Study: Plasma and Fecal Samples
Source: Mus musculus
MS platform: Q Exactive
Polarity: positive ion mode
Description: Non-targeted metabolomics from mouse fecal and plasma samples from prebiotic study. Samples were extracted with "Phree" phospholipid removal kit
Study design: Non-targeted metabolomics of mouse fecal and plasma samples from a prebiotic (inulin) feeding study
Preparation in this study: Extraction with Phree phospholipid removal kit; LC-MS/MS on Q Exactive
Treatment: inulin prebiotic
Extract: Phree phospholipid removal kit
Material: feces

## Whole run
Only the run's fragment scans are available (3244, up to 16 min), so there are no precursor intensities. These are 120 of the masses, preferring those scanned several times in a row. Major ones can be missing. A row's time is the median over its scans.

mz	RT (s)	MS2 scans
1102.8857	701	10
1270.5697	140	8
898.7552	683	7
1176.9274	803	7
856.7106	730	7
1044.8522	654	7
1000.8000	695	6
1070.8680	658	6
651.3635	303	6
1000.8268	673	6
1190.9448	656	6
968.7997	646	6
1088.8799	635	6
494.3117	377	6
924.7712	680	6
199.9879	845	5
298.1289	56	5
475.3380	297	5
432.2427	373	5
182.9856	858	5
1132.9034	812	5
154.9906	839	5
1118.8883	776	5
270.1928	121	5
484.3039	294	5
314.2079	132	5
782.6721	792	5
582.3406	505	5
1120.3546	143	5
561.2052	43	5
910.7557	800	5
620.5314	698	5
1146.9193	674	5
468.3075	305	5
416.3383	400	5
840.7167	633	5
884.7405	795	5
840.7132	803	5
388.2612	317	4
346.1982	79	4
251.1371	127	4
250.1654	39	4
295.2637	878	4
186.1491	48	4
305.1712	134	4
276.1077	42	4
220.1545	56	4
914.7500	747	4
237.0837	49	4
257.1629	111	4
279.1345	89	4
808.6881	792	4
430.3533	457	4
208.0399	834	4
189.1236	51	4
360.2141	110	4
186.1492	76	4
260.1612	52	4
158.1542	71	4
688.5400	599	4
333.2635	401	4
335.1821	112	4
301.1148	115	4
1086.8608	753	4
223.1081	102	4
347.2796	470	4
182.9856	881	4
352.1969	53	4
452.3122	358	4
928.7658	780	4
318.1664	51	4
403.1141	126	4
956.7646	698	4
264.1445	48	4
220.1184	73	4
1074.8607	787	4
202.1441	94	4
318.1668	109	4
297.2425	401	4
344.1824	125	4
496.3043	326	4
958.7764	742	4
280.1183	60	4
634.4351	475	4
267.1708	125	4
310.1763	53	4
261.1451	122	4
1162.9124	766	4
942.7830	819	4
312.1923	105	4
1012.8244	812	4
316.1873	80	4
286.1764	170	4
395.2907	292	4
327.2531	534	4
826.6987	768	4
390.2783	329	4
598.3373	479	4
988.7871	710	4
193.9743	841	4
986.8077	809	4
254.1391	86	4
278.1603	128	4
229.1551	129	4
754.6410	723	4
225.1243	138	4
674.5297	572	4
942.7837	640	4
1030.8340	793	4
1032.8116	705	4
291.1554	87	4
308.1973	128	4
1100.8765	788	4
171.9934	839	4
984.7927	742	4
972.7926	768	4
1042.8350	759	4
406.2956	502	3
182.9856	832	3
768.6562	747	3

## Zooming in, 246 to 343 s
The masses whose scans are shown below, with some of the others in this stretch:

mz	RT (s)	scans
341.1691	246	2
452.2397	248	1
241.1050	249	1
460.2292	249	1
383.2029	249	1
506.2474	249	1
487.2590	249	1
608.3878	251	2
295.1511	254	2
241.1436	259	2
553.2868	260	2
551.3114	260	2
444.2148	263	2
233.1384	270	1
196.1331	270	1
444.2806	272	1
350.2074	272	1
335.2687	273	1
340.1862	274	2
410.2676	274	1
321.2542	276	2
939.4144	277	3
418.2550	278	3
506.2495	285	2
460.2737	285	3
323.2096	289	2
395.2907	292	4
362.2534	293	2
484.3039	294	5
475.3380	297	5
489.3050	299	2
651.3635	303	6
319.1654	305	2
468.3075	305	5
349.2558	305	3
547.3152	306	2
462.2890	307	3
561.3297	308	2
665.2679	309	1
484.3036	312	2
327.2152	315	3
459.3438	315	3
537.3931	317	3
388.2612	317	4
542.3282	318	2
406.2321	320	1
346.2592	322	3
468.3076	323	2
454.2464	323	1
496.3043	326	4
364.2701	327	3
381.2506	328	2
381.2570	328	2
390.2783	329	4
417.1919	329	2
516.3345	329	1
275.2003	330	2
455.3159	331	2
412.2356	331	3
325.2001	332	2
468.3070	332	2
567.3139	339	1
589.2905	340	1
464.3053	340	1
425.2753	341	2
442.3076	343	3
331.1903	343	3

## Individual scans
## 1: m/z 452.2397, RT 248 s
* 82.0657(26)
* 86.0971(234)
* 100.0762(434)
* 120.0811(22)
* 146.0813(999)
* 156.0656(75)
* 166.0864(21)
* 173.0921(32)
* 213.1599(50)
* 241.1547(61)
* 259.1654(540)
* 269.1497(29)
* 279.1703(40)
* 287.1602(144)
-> Ion C22H34N3O7+, likely [M+H]+ of C22H33N3O7; structure open. Confidence 0.90.
Peak formulas, by exact mass: 287.1602 = C13H23N2O5+ | 279.1703 = C15H23N2O3+ | 259.1654 = C12H23N2O4+ | 241.1547 = C12H21N2O3+ | 213.1599 = C11H21N2O2+ | 156.0656 = C7H10NO3+ | 146.0813 = C6H12NO3+ | 100.0762 = C5H10NO+ | 86.0971 = C5H12N+

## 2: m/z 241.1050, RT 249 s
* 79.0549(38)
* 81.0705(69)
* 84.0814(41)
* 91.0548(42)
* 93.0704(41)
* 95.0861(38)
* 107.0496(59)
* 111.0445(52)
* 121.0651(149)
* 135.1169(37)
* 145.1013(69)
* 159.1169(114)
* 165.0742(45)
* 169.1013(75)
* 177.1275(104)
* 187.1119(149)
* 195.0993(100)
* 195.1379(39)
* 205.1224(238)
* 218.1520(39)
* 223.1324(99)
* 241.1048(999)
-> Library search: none. Formula: undetermined. Neutral losses: CH2O2 to 195.0993. Fragments with one fitting formula: 169.1013 C13H13+, 95.0861 C7H11+, 91.0548 C7H7+, 84.0814 C5H10N+, 81.0705 C6H9+, 79.0549 C6H7+.

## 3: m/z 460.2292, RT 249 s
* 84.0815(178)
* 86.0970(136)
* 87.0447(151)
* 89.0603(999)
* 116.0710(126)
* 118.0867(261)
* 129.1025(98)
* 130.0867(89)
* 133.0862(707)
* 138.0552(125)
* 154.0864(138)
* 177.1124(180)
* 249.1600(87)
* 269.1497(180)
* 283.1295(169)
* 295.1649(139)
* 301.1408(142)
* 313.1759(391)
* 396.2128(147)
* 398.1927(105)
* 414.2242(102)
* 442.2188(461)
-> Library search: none. Formula candidates: C20H34N3O9+ 0.89. Top candidate: [M+H]+ of C20H33N3O9. If C20H34N3O9+: assigned ions: 442.2188 C20H32N3O8+, 414.2242 C19H32N3O7+, 398.1927 C18H28N3O7+, 396.2128 C19H30N3O6+, 313.1759 C15H25N2O5+, 301.1408 C13H21N2O6+, 295.1649 C15H23N2O4+, 283.1295 C13H19N2O5+, 269.1497 C13H21N2O4+, 249.1600 C14H21N2O2+, 177.1124 C8H17O4+, 154.0864 C8H12NO2+, 138.0552 C7H8NO2+, 133.0862 C6H13O3+, 130.0867 C6H12NO2+, 129.1025 C6H13N2O+, 118.0867 C5H12NO2+, 116.0710 C5H10NO2+, 89.0603 C4H9O2+, 87.0447 C4H7O2+, 86.0970 C5H12N+, 84.0815 C5H10N+. Neutral losses: H2O to 442.2188, CH2O2 to 414.2242, CH2O2 + H2O to 396.2128.

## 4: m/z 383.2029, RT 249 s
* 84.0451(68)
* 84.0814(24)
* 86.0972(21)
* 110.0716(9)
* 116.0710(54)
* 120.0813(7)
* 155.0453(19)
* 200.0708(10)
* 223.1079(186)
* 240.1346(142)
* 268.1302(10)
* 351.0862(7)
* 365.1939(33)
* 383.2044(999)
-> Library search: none. Formula candidates: C16H27N6O5+ 0.15. Neutral losses: H2O to 365.1939. Fragments with one fitting formula: 155.0453 C6H7N2O3+, 116.0710 C5H10NO2+, 86.0972 C5H12N+, 84.0814 C5H10N+, 84.0451 C4H6NO+.

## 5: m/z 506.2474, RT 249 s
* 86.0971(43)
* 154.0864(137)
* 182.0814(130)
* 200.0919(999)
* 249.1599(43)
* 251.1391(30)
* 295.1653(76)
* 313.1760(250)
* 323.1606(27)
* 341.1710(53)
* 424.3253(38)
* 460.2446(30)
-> Best ion formula, uncertain: C25H36N3O8+. This scan alone may not settle the call. Confidence 0.58.
Peak formulas, by exact mass: 341.1710 = C16H25N2O6+ | 313.1760 = C15H25N2O5+ | 295.1653 = C15H23N2O4+ | 249.1599 = C14H21N2O2+ | 200.0919 = C9H14NO4+ | 182.0814 = C9H12NO3+ | 154.0864 = C8H12NO2+ | 86.0971 = C5H12N+

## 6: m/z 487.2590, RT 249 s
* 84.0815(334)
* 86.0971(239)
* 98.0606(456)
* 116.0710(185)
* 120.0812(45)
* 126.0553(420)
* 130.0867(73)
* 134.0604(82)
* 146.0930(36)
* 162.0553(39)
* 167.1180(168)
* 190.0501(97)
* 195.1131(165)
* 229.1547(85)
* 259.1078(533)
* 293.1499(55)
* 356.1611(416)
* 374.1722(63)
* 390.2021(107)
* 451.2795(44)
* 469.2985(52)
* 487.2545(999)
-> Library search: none. Formula: undetermined. Fragments with one fitting formula: 130.0867 C6H12NO2+, 126.0553 C6H8NO2+, 120.0812 C8H10N+, 116.0710 C5H10NO2+, 98.0606 C5H8NO+, 86.0971 C5H12N+, 84.0815 C5H10N+.

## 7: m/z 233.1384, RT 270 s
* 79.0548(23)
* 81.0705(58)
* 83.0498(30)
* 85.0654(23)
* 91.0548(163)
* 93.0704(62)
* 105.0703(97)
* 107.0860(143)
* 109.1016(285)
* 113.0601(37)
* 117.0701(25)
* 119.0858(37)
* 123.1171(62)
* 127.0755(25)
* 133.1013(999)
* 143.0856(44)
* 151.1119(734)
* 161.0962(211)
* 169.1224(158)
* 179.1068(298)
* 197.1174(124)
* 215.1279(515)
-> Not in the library, but it fragments like Hydroxysebacic acid (O=C(O)CCCCCCC(O)CC(=O)O) offset by +14.0157 = +CH2. That gives C11H20O5 ([M+H]+). Probably one more CH2 (methylated form or homolog); the site is not known. Treat the relationship as a lead only.
Peak formulas, by exact mass: 215.1279 = C11H19O4+ (loss of H2O) | 197.1174 = C11H17O3+ (loss of 2 H2O) | 179.1068 = C11H15O2+ (loss of 3 H2O) | 169.1224 = C10H17O2+ (loss of CH2O2 + H2O) | 161.0962 = C11H13O+ | 151.1119 = C10H15O+ | 133.1013 = C10H13+ | 123.1171 = C9H15+ | 119.0858 = C9H11+ | 113.0601 = C6H9O2+ | 109.1016 = C8H13+ | 107.0860 = C8H11+ | 105.0703 = C8H9+ | 93.0704 = C7H9+ | 91.0548 = C7H7+ | 85.0654 = C5H9O+ | 83.0498 = C5H7O+ | 81.0705 = C6H9+ | 79.0548 = C6H7+

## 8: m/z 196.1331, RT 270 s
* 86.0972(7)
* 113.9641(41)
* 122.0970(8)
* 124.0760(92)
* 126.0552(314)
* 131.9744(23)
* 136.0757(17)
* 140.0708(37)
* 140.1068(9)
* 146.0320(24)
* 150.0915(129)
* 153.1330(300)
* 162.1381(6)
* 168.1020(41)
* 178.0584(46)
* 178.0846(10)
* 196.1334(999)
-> Composition C11H18NO2+; not identified further. Confidence 1.00.
Peak formulas, by exact mass: 196.1334 = C11H18NO2+ (precursor) | 168.1020 = C9H14NO2+ (loss of C2H4) | 150.0915 = C9H12NO+ (loss of C2H6O) | 140.0708 = C7H10NO2+ (loss of C4H8) | 136.0757 = C8H10NO+ (loss of C3H8O) | 126.0552 = C6H8NO2+ (loss of C5H10) | 124.0760 = C7H10NO+ (loss of C4H8O)

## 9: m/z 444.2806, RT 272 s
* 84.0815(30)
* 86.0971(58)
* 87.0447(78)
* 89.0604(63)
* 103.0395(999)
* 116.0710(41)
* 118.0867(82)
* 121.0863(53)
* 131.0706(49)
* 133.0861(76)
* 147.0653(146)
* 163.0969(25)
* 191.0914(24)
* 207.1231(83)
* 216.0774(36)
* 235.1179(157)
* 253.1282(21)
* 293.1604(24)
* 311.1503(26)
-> Ion C19H42NO10+, likely [M+NH4]+ of C19H38O10; structure open. Confidence 0.95. Likely class: Carboxylic acids and derivatives.
Candidates for C19H38O10 [M+NH4]+, with the chance of each: 4% CC(C)(C)OC(=O)COCCOCCOCCOCCOCCOCCOCO (in silico) | 4% CC(C)OCCOCCOCCOCCOCCOCCOCCOCC(=O)O | 3% CCOC(=O)COCCOCCOCCOCCOCCOCCOCCOC | 89% none of these
Peak formulas, by exact mass: 235.1179 = C10H19O6+ | 207.1231 = C9H19O5+ | 147.0653 = C6H11O4+ | 133.0861 = C6H13O3+ | 131.0706 = C6H11O3+ | 121.0863 = C5H13O3+ | 103.0395 = C4H7O3+ | 89.0604 = C4H9O2+ | 87.0447 = C4H7O2+

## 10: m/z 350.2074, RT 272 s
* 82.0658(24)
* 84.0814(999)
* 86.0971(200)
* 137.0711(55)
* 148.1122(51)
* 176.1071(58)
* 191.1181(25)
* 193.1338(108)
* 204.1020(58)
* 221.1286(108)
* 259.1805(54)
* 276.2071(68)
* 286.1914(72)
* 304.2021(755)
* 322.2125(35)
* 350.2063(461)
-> Best ion formula, uncertain: C18H28N3O4+. Confidence 0.77.
Peak formulas, by exact mass: 350.2063 = C18H28N3O4+ (precursor) | 304.2021 = C17H26N3O2+ (loss of CH2O2) | 286.1914 = C17H24N3O+ (loss of CH2O2 + H2O) | 276.2071 = C16H26N3O+ (loss of C2H2O3) | 259.1805 = C16H23N2O+ (loss of C2H5NO3) | 221.1286 = C12H17N2O2+ | 204.1020 = C12H14NO2+ | 193.1338 = C11H17N2O+ | 176.1071 = C11H14NO+ | 148.1122 = C10H14N+ | 137.0711 = C7H9N2O+ | 86.0971 = C5H12N+ | 84.0814 = C5H10N+

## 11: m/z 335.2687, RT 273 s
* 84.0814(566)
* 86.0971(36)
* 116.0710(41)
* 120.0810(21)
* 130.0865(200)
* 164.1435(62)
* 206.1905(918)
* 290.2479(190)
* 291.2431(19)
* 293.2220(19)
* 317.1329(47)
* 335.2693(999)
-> Composition C20H35N2O2+; not identified further. Confidence 0.99. Likely class: Carboxylic acids and derivatives.
Peak formulas, by exact mass: 335.2693 = C20H35N2O2+ (precursor) | 290.2479 = C19H32NO+ (loss of CH3NO) | 206.1905 = C14H24N+ | 164.1435 = C11H18N+ | 130.0865 = C6H12NO2+ | 116.0710 = C5H10NO2+ | 84.0814 = C5H10N+

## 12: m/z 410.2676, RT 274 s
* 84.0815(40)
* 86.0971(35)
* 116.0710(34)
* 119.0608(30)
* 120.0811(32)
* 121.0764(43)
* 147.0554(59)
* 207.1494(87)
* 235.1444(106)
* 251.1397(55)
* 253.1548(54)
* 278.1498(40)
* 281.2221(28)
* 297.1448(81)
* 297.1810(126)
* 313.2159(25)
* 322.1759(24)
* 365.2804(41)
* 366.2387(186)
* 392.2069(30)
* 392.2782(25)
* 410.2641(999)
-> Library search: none. Formula: undetermined. Fragments with one fitting formula: 121.0764 C7H9N2+, 120.0811 C8H10N+, 119.0608 C7H7N2+, 116.0710 C5H10NO2+, 86.0971 C5H12N+, 84.0815 C5H10N+.

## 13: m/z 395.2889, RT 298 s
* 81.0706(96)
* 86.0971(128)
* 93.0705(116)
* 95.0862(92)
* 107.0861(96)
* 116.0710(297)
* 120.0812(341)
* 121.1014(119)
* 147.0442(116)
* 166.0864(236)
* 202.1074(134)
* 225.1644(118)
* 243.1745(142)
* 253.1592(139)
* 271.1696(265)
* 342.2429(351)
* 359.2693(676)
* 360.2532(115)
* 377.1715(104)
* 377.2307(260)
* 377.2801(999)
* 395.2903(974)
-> Ion C22H39N2O4+, likely [M+H]+ of C22H38N2O4; structure open. Confidence 0.89.
Peak formulas, by exact mass: 395.2903 = C22H39N2O4+ (precursor) | 377.2801 = C22H37N2O3+ (loss of H2O) | 360.2532 = C22H34NO3+ (loss of H2O + NH3) | 359.2693 = C22H35N2O2+ (loss of 2 H2O) | 342.2429 = C22H32NO2+ (loss of 2 H2O + NH3) | 202.1074 = C9H16NO4+ | 166.0864 = C9H12NO2+ | 147.0442 = C9H7O2+ | 121.1014 = C9H13+ | 120.0812 = C8H10N+ | 116.0710 = C5H10NO2+ | 107.0861 = C8H11+ | 95.0862 = C7H11+ | 93.0705 = C7H9+ | 86.0971 = C5H12N+ | 81.0706 = C6H9+

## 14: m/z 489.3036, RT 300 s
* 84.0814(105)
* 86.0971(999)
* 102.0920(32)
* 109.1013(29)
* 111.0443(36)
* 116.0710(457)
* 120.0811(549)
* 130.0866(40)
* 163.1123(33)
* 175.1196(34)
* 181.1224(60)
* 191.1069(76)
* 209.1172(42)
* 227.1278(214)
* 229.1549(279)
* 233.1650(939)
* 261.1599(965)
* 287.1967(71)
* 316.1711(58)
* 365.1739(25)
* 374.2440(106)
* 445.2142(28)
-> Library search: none. Formula: undetermined. Fragments with one fitting formula: 120.0811 C8H10N+, 116.0710 C5H10NO2+, 86.0971 C5H12N+, 84.0814 C5H10N+.

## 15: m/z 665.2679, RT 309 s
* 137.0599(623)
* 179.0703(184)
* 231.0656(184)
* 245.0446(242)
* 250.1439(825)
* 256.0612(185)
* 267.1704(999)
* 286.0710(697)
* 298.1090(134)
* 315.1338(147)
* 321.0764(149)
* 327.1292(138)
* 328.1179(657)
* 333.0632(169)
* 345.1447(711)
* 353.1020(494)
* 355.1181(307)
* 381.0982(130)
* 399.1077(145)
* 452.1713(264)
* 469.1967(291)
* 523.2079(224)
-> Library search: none. Formula candidates: C30H41N4O13+ 0.10.

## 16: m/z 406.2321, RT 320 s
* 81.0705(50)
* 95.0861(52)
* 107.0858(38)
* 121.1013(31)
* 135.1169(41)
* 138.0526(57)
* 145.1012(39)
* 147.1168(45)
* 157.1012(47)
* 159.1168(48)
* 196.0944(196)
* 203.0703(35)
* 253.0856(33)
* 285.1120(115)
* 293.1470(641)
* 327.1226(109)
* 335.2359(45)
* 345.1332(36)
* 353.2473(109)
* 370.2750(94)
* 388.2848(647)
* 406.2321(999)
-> Ion C19H33N3NaO5+, likely [M+Na]+ of C19H33N3O5; structure open.

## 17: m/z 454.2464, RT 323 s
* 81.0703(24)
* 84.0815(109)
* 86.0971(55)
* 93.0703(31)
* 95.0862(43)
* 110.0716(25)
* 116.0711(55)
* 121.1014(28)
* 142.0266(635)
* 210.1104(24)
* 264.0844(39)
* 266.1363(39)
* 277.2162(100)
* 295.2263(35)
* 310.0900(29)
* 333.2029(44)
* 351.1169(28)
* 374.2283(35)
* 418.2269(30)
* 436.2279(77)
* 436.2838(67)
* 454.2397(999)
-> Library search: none. Formula candidates: C20H40NO8S+ 0.09. Fragments with one fitting formula: 116.0711 C5H10NO2+, 95.0862 C7H11+, 86.0971 C5H12N+, 84.0815 C5H10N+.

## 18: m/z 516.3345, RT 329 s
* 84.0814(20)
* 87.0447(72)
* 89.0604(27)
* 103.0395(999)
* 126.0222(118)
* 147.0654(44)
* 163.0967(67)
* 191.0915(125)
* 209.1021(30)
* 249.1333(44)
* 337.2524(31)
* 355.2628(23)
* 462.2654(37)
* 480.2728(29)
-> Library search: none. Formula candidates: C27H50NO6S+ 0.57. If C27H50NO6S+: fragment formulas: 249.1333 C11H21O6+, 191.0915 C8H15O5+, 163.0967 C7H15O4+, 147.0654 C6H11O4+, 126.0222 C2H8NO3S+, 103.0395 C4H7O3+, 87.0447 C4H7O2+.

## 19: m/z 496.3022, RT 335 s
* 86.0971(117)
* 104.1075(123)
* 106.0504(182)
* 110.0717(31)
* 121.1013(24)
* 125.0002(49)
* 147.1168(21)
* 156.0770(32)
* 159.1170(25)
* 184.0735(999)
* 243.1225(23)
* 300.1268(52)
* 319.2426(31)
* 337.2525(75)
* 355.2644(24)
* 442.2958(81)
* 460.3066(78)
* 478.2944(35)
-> Ion C23H47NO8P+, likely [M+H]+ of C23H46NO8P; structure open. Confidence 0.91.
Peak formulas, by exact mass: 442.2958 = C20H45NO7P+ (loss of C3H2O) | 337.2525 = C17H38O4P+ | 184.0735 = C5H15NO4P+ | 125.0002 = C2H6O4P+ | 106.0504 = C3H8NO3+ | 104.1075 = C5H14NO+ | 86.0971 = C5H12N+

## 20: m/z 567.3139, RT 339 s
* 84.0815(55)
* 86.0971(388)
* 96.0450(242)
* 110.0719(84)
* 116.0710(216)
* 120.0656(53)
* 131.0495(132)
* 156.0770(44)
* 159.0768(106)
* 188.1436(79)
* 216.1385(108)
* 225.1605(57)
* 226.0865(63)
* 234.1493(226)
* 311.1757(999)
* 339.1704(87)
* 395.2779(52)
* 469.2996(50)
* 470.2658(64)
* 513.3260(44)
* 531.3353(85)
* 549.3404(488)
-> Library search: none. Formula: undetermined. Fragments with one fitting formula: 159.0768 C6H11N2O3+, 120.0656 C4H10NO3+, 116.0710 C5H10NO2+, 96.0450 C5H6NO+, 86.0971 C5H12N+, 84.0815 C5H10N+.

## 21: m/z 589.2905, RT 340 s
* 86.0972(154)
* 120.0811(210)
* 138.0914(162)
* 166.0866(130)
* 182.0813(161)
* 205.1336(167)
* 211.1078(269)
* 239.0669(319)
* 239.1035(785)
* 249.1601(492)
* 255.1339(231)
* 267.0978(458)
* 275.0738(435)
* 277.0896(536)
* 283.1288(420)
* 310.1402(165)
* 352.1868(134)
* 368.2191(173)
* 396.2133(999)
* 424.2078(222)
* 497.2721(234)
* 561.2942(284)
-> Best ion formula, uncertain: C29H41N4O9+. Confidence 0.50.
Peak formulas, by exact mass: 561.2942 = C28H41N4O8+ (loss of CO) | 424.2078 = C20H30N3O7+ | 396.2133 = C19H30N3O6+ | 368.2191 = C18H30N3O5+ | 352.1868 = C17H26N3O5+ | 310.1402 = C14H20N3O5+ | 283.1288 = C13H19N2O5+ | 277.0896 = C21H11N+• | 267.0978 = C12H15N2O5+ | 255.1339 = C12H19N2O4+ | 249.1601 = C14H21N2O2+ | 239.1035 = C11H15N2O4+ | 239.0669 = C10H11N2O5+ | 211.1078 = C10H15N2O3+ | 205.1336 = C12H17N2O+ | 182.0813 = C9H12NO3+ | 166.0866 = C9H12NO2+ | 138.0914 = C8H12NO+ | 120.0811 = C8H10N+ | 86.0972 = C5H12N+

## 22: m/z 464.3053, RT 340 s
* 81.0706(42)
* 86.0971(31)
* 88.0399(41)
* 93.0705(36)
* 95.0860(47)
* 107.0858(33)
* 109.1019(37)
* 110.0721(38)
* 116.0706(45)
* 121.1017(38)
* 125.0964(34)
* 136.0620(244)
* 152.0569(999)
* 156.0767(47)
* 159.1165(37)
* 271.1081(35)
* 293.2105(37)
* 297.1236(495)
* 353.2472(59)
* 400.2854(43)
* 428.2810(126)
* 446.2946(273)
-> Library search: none. Formula: undetermined. Neutral losses: H2O to 446.2946. Fragments with one fitting formula: 136.0620 C5H6N5+.

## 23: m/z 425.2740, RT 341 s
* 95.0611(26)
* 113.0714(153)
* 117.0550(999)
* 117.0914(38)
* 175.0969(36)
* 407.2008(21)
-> Best ion formula, uncertain: C20H41O9+. This scan alone may not settle the call. Confidence 0.70.
Peak formulas, by exact mass: 117.0550 = C5H9O3+

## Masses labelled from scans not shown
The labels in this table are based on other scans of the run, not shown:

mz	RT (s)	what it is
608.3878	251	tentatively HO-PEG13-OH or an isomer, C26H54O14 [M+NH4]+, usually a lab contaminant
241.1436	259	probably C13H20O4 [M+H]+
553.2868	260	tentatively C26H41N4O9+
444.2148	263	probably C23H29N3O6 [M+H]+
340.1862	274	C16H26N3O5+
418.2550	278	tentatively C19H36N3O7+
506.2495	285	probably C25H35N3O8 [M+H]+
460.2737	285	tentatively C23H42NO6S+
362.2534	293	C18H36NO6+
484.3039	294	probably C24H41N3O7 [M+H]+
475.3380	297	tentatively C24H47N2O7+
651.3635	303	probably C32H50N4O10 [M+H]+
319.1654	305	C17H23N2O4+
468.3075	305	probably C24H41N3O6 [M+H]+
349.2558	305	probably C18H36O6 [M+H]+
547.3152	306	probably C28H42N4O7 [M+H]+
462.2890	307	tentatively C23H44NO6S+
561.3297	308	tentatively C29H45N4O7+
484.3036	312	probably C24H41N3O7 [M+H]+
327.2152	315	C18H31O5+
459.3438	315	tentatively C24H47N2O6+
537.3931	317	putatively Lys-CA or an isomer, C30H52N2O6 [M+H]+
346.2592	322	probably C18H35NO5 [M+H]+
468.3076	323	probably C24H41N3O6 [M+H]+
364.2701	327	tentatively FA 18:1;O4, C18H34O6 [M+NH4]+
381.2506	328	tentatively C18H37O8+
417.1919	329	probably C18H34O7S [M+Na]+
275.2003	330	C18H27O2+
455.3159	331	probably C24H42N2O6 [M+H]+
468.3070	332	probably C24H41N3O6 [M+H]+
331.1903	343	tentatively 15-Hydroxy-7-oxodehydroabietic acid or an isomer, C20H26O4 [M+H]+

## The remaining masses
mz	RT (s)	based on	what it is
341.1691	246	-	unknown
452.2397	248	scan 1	probably C22H33N3O7 [M+H]+
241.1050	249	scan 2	unknown
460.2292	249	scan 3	unknown
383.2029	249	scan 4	unknown
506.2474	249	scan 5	tentatively C25H36N3O8+
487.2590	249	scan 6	unknown
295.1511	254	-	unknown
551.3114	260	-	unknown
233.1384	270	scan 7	probably C11H20O5 [M+H]+
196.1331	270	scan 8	C11H18NO2+
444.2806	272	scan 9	probably C19H38O10 [M+NH4]+
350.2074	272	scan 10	tentatively C18H28N3O4+
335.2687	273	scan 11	C20H35N2O2+
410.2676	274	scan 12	unknown
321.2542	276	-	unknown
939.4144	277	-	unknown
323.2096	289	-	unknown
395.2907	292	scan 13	probably C22H38N2O4 [M+H]+
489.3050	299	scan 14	unknown
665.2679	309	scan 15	unknown
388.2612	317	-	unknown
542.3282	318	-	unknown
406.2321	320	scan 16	probably C19H33N3O5 [M+Na]+
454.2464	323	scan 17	unknown
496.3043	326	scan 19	probably C23H46NO8P [M+H]+
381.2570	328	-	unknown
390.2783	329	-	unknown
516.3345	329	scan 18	unknown
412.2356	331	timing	probably [M+NH4]+ of the molecule that gives 417.1919 (C18H34O7S)
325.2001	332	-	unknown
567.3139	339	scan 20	unknown
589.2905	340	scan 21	tentatively C29H41N4O9+
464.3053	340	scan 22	unknown
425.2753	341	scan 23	tentatively C20H41O9+
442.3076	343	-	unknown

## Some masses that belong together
- At 329 s, 2 masses probably come from one molecule, C18H34O7S: 417.1919 [M+Na]+ and 412.2356 [M+NH4]+.